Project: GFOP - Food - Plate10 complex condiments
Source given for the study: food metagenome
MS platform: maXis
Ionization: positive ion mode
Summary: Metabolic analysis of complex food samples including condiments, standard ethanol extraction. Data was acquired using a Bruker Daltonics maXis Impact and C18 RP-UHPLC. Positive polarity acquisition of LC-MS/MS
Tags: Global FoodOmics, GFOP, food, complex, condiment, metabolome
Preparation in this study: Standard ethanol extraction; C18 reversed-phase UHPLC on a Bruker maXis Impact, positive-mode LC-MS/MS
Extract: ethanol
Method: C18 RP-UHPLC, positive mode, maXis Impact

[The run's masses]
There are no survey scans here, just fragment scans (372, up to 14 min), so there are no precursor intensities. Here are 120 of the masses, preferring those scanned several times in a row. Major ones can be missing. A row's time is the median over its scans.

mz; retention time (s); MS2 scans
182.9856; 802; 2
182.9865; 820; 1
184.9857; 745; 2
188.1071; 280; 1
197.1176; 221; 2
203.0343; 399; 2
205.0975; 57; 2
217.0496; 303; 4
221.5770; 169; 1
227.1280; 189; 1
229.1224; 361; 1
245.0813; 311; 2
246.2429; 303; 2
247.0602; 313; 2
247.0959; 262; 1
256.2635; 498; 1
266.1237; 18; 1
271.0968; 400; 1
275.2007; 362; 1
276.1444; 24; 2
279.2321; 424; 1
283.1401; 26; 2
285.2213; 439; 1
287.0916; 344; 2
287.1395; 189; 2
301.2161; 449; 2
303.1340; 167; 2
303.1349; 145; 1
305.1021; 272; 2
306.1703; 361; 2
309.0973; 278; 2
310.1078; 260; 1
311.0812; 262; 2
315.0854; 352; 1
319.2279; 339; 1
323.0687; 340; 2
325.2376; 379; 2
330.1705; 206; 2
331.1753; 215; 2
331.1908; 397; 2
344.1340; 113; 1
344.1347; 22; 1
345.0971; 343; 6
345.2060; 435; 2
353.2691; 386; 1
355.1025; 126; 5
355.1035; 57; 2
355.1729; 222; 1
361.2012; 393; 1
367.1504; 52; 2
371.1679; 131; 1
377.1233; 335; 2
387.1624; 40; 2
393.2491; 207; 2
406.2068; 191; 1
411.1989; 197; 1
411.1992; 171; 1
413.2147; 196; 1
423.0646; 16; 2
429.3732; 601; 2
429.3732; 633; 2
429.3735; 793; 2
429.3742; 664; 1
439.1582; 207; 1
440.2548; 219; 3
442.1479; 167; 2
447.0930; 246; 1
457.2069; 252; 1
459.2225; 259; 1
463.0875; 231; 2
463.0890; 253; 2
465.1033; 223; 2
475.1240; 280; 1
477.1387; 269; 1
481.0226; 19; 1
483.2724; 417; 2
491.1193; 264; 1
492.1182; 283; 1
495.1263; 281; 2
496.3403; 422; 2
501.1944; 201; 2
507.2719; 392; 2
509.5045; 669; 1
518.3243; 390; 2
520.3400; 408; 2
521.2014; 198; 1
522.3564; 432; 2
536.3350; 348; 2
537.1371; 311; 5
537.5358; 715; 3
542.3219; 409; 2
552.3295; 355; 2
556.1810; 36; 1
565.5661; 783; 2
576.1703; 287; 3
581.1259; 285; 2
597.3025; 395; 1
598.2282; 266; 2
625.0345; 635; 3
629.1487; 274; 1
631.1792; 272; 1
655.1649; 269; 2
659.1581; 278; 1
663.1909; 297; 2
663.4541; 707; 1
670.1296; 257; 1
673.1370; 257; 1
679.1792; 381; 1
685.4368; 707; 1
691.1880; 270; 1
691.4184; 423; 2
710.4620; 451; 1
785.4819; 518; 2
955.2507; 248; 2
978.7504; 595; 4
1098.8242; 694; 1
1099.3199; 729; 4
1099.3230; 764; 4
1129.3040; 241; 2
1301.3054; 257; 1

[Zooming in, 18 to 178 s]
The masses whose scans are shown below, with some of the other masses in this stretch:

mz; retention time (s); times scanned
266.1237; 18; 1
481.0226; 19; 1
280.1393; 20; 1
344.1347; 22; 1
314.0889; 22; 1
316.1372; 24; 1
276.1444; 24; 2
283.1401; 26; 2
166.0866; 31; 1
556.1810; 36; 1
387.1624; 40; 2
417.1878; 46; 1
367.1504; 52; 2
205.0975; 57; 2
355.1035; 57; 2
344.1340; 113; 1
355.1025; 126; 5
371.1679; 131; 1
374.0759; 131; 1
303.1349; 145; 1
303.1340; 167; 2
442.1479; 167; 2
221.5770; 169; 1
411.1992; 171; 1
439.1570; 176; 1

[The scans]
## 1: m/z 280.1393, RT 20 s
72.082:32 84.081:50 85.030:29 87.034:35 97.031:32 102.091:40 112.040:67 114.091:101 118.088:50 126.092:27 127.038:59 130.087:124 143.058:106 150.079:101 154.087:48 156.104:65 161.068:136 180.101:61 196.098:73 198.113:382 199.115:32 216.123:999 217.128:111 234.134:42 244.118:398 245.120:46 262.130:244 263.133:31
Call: C11H22NO7+; most likely C11H21NO7 as [M+H]+. No structure assigned. Likely class: Carboxylic acids and derivatives.
Candidates for C11H21NO7 [M+H]+, with the chance of each: CC(C)C(NCC(=O)C(O)C(O)C(O)CO)C(=O)O, p=0.22; N-(1-Deoxy-1-fructosyl)valine, CC(C)C(NCC1(O)OC(CO)C(O)C1O)C(=O)O, p=0.20; N-(1-deoxy-fructopyranos-1-yl)-valine betaine, CC(C)C(NCC1(O)OCC(O)C(O)C1O)C(=O)O, p=0.19; CC(C)C(NC(C=O)C(O)C(O)C(O)CO)C(=O)O, p=0.08; not listed, p=0.31
Peak assignments: 84.081 C5H10N+; 102.091 C5H12NO+; 112.040 C5H6NO2+; 114.091 C6H12NO+; 130.087 C6H12NO2+; 154.087 C8H12NO2+; 180.101 C10H14NO2+; 198.113 C10H16NO3+; 216.123 C10H18NO4+ (loss of CH2O2 + H2O); 234.134 C10H20NO5+ (loss of CH2O2); 244.118 C11H18NO5+ (loss of 2 H2O)

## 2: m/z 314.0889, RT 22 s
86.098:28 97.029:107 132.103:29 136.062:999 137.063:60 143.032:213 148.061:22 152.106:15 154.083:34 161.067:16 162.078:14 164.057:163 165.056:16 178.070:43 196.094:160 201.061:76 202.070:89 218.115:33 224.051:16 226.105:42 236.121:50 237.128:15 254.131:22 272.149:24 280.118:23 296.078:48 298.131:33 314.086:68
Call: Small ions: 164.057 C6H6N5O+, 136.062 C5H6N5+, 97.029 C5H5O2+. Commonly read as 136.062 (protonated adenine), though other structures fit. Candidate ion formulas, none certain: C14H12N5O4+, score 0.41.

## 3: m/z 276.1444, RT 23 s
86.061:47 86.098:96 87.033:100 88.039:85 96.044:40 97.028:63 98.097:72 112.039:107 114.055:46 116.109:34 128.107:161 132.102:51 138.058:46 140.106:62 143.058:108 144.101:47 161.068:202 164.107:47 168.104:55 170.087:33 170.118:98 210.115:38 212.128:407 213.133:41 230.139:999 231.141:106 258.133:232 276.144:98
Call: Ion formula C12H22NO6+; adduct and structure open. Likely class: Carboxylic acids and derivatives.
Peak assignments: 86.098 C5H12N+; 88.039 C3H6NO2+; 97.028 C5H5O2+; 98.097 C6H12N+; 112.039 C5H6NO2+; 114.055 C5H8NO2+; 128.107 C7H14NO+; 132.102 C6H14NO2+; 140.106 C8H14NO+; 164.107 C10H14NO+; 170.118 C9H16NO2+; 212.128 C11H18NO3+ (loss of CH2O2 + H2O); 230.139 C11H20NO4+ (loss of CH2O2); 258.133 C12H20NO5+ (loss of H2O); 276.144 precursor

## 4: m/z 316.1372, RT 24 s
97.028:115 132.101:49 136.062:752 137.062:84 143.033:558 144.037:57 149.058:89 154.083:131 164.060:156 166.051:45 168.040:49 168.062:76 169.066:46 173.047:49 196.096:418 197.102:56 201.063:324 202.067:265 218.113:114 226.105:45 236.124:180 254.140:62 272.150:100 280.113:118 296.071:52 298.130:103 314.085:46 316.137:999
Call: Ion formula C12H23NNaO7+; adduct and structure open. This scan alone may not settle the call.

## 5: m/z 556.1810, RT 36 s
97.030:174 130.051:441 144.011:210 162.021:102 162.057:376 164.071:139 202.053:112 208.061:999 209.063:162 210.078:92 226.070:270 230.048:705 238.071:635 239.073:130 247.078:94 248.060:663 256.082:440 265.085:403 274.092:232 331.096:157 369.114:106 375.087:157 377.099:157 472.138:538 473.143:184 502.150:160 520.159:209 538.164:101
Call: C20H34N3O13S+; most likely C20H33N3O13S as [M+H]+. No structure assigned. Likely class: Carboxylic acids and derivatives.
Peak assignments: 130.051 C5H8NO3+; 144.011 C5H6NO2S+; 164.071 C9H10NO2+; 202.053 C8H12NO3S+; 208.061 C10H10NO4+; 226.070 C10H12NO5+; 230.048 C9H12NO4S+; 238.071 C11H12NO5+; 248.060 C9H14NO5S+; 256.082 C11H14NO6+; 265.085 C9H17N2O5S+; 274.092 C11H16NO7+; 331.096 C13H19N2O6S+; 369.114 C12H21N2O11+; 375.087 C14H19N2O8S+; 377.099 C17H17N2O8+; 472.138 C19H26N3O9S+; 502.150 C20H28N3O10S+ (loss of 3 H2O); 520.159 C20H30N3O11S+ (loss of 2 H2O)

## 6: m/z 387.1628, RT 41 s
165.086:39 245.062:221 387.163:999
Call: C16H28NaO9+; most likely C16H28O9 as [M+Na]+. No structure assigned.

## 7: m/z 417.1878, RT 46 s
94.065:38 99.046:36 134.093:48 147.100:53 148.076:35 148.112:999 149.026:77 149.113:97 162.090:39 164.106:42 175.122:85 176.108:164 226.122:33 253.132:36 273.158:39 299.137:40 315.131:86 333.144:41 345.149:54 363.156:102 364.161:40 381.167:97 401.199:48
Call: Precursor loses 3 H2O to 363.156. Small ions: 148.112 C10H14N+.

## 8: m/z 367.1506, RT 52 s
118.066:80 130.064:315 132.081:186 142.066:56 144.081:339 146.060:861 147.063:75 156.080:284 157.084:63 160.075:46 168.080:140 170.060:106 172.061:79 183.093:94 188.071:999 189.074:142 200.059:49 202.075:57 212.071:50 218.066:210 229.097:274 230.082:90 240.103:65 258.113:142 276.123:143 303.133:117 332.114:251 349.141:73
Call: C17H22N2O7, [M+H]+: 1-beta-D-Glucopyranosyl-L-tryptophan or an isomer (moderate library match). NC(Cc1cn(C2OC(CO)C(O)C(O)C2O)c2ccccc12)C(=O)O. Class: Nucleoside and nucleotide analogues.
Peak assignments: 118.066 C8H8N+; 130.064 C9H8N+; 132.081 C9H10N+; 144.081 C10H10N+; 146.060 C9H8NO+; 156.080 C11H10N+; 160.075 C10H10NO+; 168.080 C12H10N+; 170.060 C11H8NO+; 172.061 C7H10NO4+; 188.071 C11H10NO2+; 218.066 C8H12NO6+; 229.097 C13H13N2O2+; 230.082 C13H12NO3+; 240.103 C15H14NO2+; 258.113 C15H16NO3+; 276.123 C15H18NO4+ (loss of C2H5NO3); 332.114 C17H18NO6+ (loss of H2O + NH3)

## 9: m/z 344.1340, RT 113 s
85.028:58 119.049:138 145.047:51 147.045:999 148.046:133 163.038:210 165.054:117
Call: [M+NH4]+ of C15H18O8; a weak lead is Coumaroyl Hexoside, O=C(C=Cc1ccc(O)cc1)OC1OC(CO)C(O)C(O)C1O or something close to it. Likely class: Cinnamic acids and derivatives.
Peak assignments: 85.028 C4H5O2+; 119.049 C8H7O+; 147.045 C9H7O2+; 165.054 C9H9O3+

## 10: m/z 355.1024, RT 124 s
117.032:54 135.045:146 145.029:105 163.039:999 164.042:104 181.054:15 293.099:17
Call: [M+H]+, C16H18O9, O=C(C=Cc1ccc(O)c(O)c1)OC1CC(O)(C(=O)O)CC(O)C1O, Chlorogenic Acid [level 2] Ambiguous: Cryptochlorogenic acid (O=C(C=Cc1ccc(O)c(O)c1)OC1C(O)CC(O)(C(=O)O)CC1O) fits too.
Peak assignments: 135.045 C8H7O2+; 145.029 C9H5O2+; 163.039 C9H7O3+

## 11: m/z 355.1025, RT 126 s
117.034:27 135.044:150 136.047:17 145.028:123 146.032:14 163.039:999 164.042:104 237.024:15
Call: Level 2: Chlorogenic Acid | C16H18O9 | [M+H]+ | O=C(C=Cc1ccc(O)c(O)c1)OC1CC(O)(C(=O)O)CC(O)C1O Ambiguous: Cryptochlorogenic acid (O=C(C=Cc1ccc(O)c(O)c1)OC1C(O)CC(O)(C(=O)O)CC1O) fits too.
Peak assignments: 117.034 C8H5O+; 135.044 C8H7O2+; 145.028 C9H5O2+; 163.039 C9H7O3+

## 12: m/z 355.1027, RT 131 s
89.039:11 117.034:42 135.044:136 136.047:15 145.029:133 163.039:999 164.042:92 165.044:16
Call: Level 2: Chlorogenic Acid | C16H18O9 | [M+H]+ | O=C(C=Cc1ccc(O)c(O)c1)OC1CC(O)(C(=O)O)CC(O)C1O The isomer Cryptochlorogenic acid (O=C(C=Cc1ccc(O)c(O)c1)OC1C(O)CC(O)(C(=O)O)CC1O) fits about as well.
Peak assignments: 117.034 C8H5O+; 135.044 C8H7O2+; 145.029 C9H5O2+; 163.039 C9H7O3+

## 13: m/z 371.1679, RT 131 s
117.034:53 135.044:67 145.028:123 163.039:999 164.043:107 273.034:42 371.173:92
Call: Unknown.

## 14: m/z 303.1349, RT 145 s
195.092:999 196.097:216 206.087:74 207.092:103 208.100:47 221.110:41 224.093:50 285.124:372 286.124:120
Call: Tentatively Aspergillspin B, OCC(O)C(O)CC(O)c1nccc2c1[nH]c1ccccc12 (C16H18N2O4, [M+H]+). Likely class: Harmala alkaloids.
Candidates for C16H18N2O4 [M+H]+, with the chance of each: Aspergillspin B, OCC(O)C(O)CC(O)c1nccc2c1[nH]c1ccccc12, p=0.63; not listed, p=0.37
Peak assignments: 195.092 C13H11N2+; 207.092 C14H11N2+; 224.093 C11H14NO4+ (loss of C5H5N); 285.124 C16H17N2O3+ (loss of H2O)

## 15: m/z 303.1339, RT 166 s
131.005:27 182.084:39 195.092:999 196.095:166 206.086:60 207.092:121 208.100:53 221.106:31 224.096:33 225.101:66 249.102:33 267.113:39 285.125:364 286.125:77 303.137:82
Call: Tentatively Aspergillspin B, OCC(O)C(O)CC(O)c1nccc2c1[nH]c1ccccc12 (C16H18N2O4, [M+H]+). Likely class: Harmala alkaloids.
Candidates for C16H18N2O4 [M+H]+, with the chance of each: Aspergillspin B, OCC(O)C(O)CC(O)c1nccc2c1[nH]c1ccccc12, p=0.63; not listed, p=0.37
Peak assignments: 195.092 C13H11N2+; 207.092 C14H11N2+; 285.125 C16H17N2O3+ (loss of H2O); 303.137 precursor

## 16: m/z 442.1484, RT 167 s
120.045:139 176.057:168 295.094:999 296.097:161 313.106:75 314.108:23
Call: Level 2: folic acid | C19H19N7O6 | [M+H]+ | Nc1nc(=O)c2nc(CNc3ccc(C(=O)NC(CCC(=O)O)C(=O)O)cc3)cnc2[nH]1.
Peak assignments: 120.045 C7H6NO+; 176.057 C7H6N5O+

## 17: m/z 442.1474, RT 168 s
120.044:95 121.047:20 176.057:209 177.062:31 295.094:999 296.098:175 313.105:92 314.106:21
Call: [M+H]+, C19H19N7O6, Nc1nc(=O)c2nc(CNc3ccc(C(=O)NC(CCC(=O)O)C(=O)O)cc3)cnc2[nH]1, folic acid [level 2]. Compound class: Organic acids and derivatives / Carboxylic acids and derivatives.
Peak assignments: 120.044 C7H6NO+; 176.057 C7H6N5O+; 295.094 C14H11N6O2+; 313.105 C14H13N6O3+

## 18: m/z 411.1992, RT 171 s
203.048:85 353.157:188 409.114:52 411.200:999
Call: C19H32NaO8+; most likely C19H32O8 as [M+Na]+. No structure assigned.
Candidates for C19H32O8 [M+Na]+, with the chance of each: CC(=O)CC(O)C1=C(C)CC(OC2OC(CO)C(O)C(O)C2O)CC1(C)C (in silico), p=0.09; Dihydroroseoside, CC(C=CC1(O)C(C)CC(=O)CC1(C)C)OC1OC(CO)C(O)C(O)C1O, p=0.04; not listed, p=0.87
Peak assignments: 353.157 C16H26NaO7+ (loss of C3H6O); 411.200 precursor

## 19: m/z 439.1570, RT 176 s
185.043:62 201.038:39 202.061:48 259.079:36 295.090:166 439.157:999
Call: No confident match or formula.

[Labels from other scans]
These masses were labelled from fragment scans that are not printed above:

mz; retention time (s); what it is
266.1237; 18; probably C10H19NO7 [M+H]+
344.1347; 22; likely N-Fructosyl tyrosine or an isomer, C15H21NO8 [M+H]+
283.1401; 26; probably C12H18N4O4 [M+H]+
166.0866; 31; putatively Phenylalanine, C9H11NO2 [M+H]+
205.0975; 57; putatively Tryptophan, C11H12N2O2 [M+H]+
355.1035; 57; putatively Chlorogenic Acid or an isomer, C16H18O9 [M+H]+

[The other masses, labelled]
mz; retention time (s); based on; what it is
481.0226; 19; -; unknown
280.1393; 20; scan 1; probably C11H21NO7 [M+H]+
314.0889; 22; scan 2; unknown
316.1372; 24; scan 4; probably C12H23NNaO7+
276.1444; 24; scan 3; C12H22NO6+
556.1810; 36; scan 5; probably C20H33N3O13S [M+H]+
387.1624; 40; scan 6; probably C16H28O9 [M+Na]+
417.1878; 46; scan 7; unknown
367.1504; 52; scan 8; tentatively 1-beta-D-Glucopyranosyl-L-tryptophan or an isomer, C17H22N2O7 [M+H]+
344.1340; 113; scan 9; tentatively Coumaroyl Hexoside or an isomer, C15H18O8 [M+NH4]+
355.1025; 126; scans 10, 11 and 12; putatively Chlorogenic Acid or an isomer, C16H18O9 [M+H]+
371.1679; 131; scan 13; unknown
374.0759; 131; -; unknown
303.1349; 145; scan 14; tentatively Aspergillspin B, C16H18N2O4 [M+H]+
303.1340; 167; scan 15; tentatively Aspergillspin B, C16H18N2O4 [M+H]+
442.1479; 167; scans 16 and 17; putatively folic acid, C19H19N7O6 [M+H]+
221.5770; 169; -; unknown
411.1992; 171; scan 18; probably C19H32O8 [M+Na]+
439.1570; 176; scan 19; unknown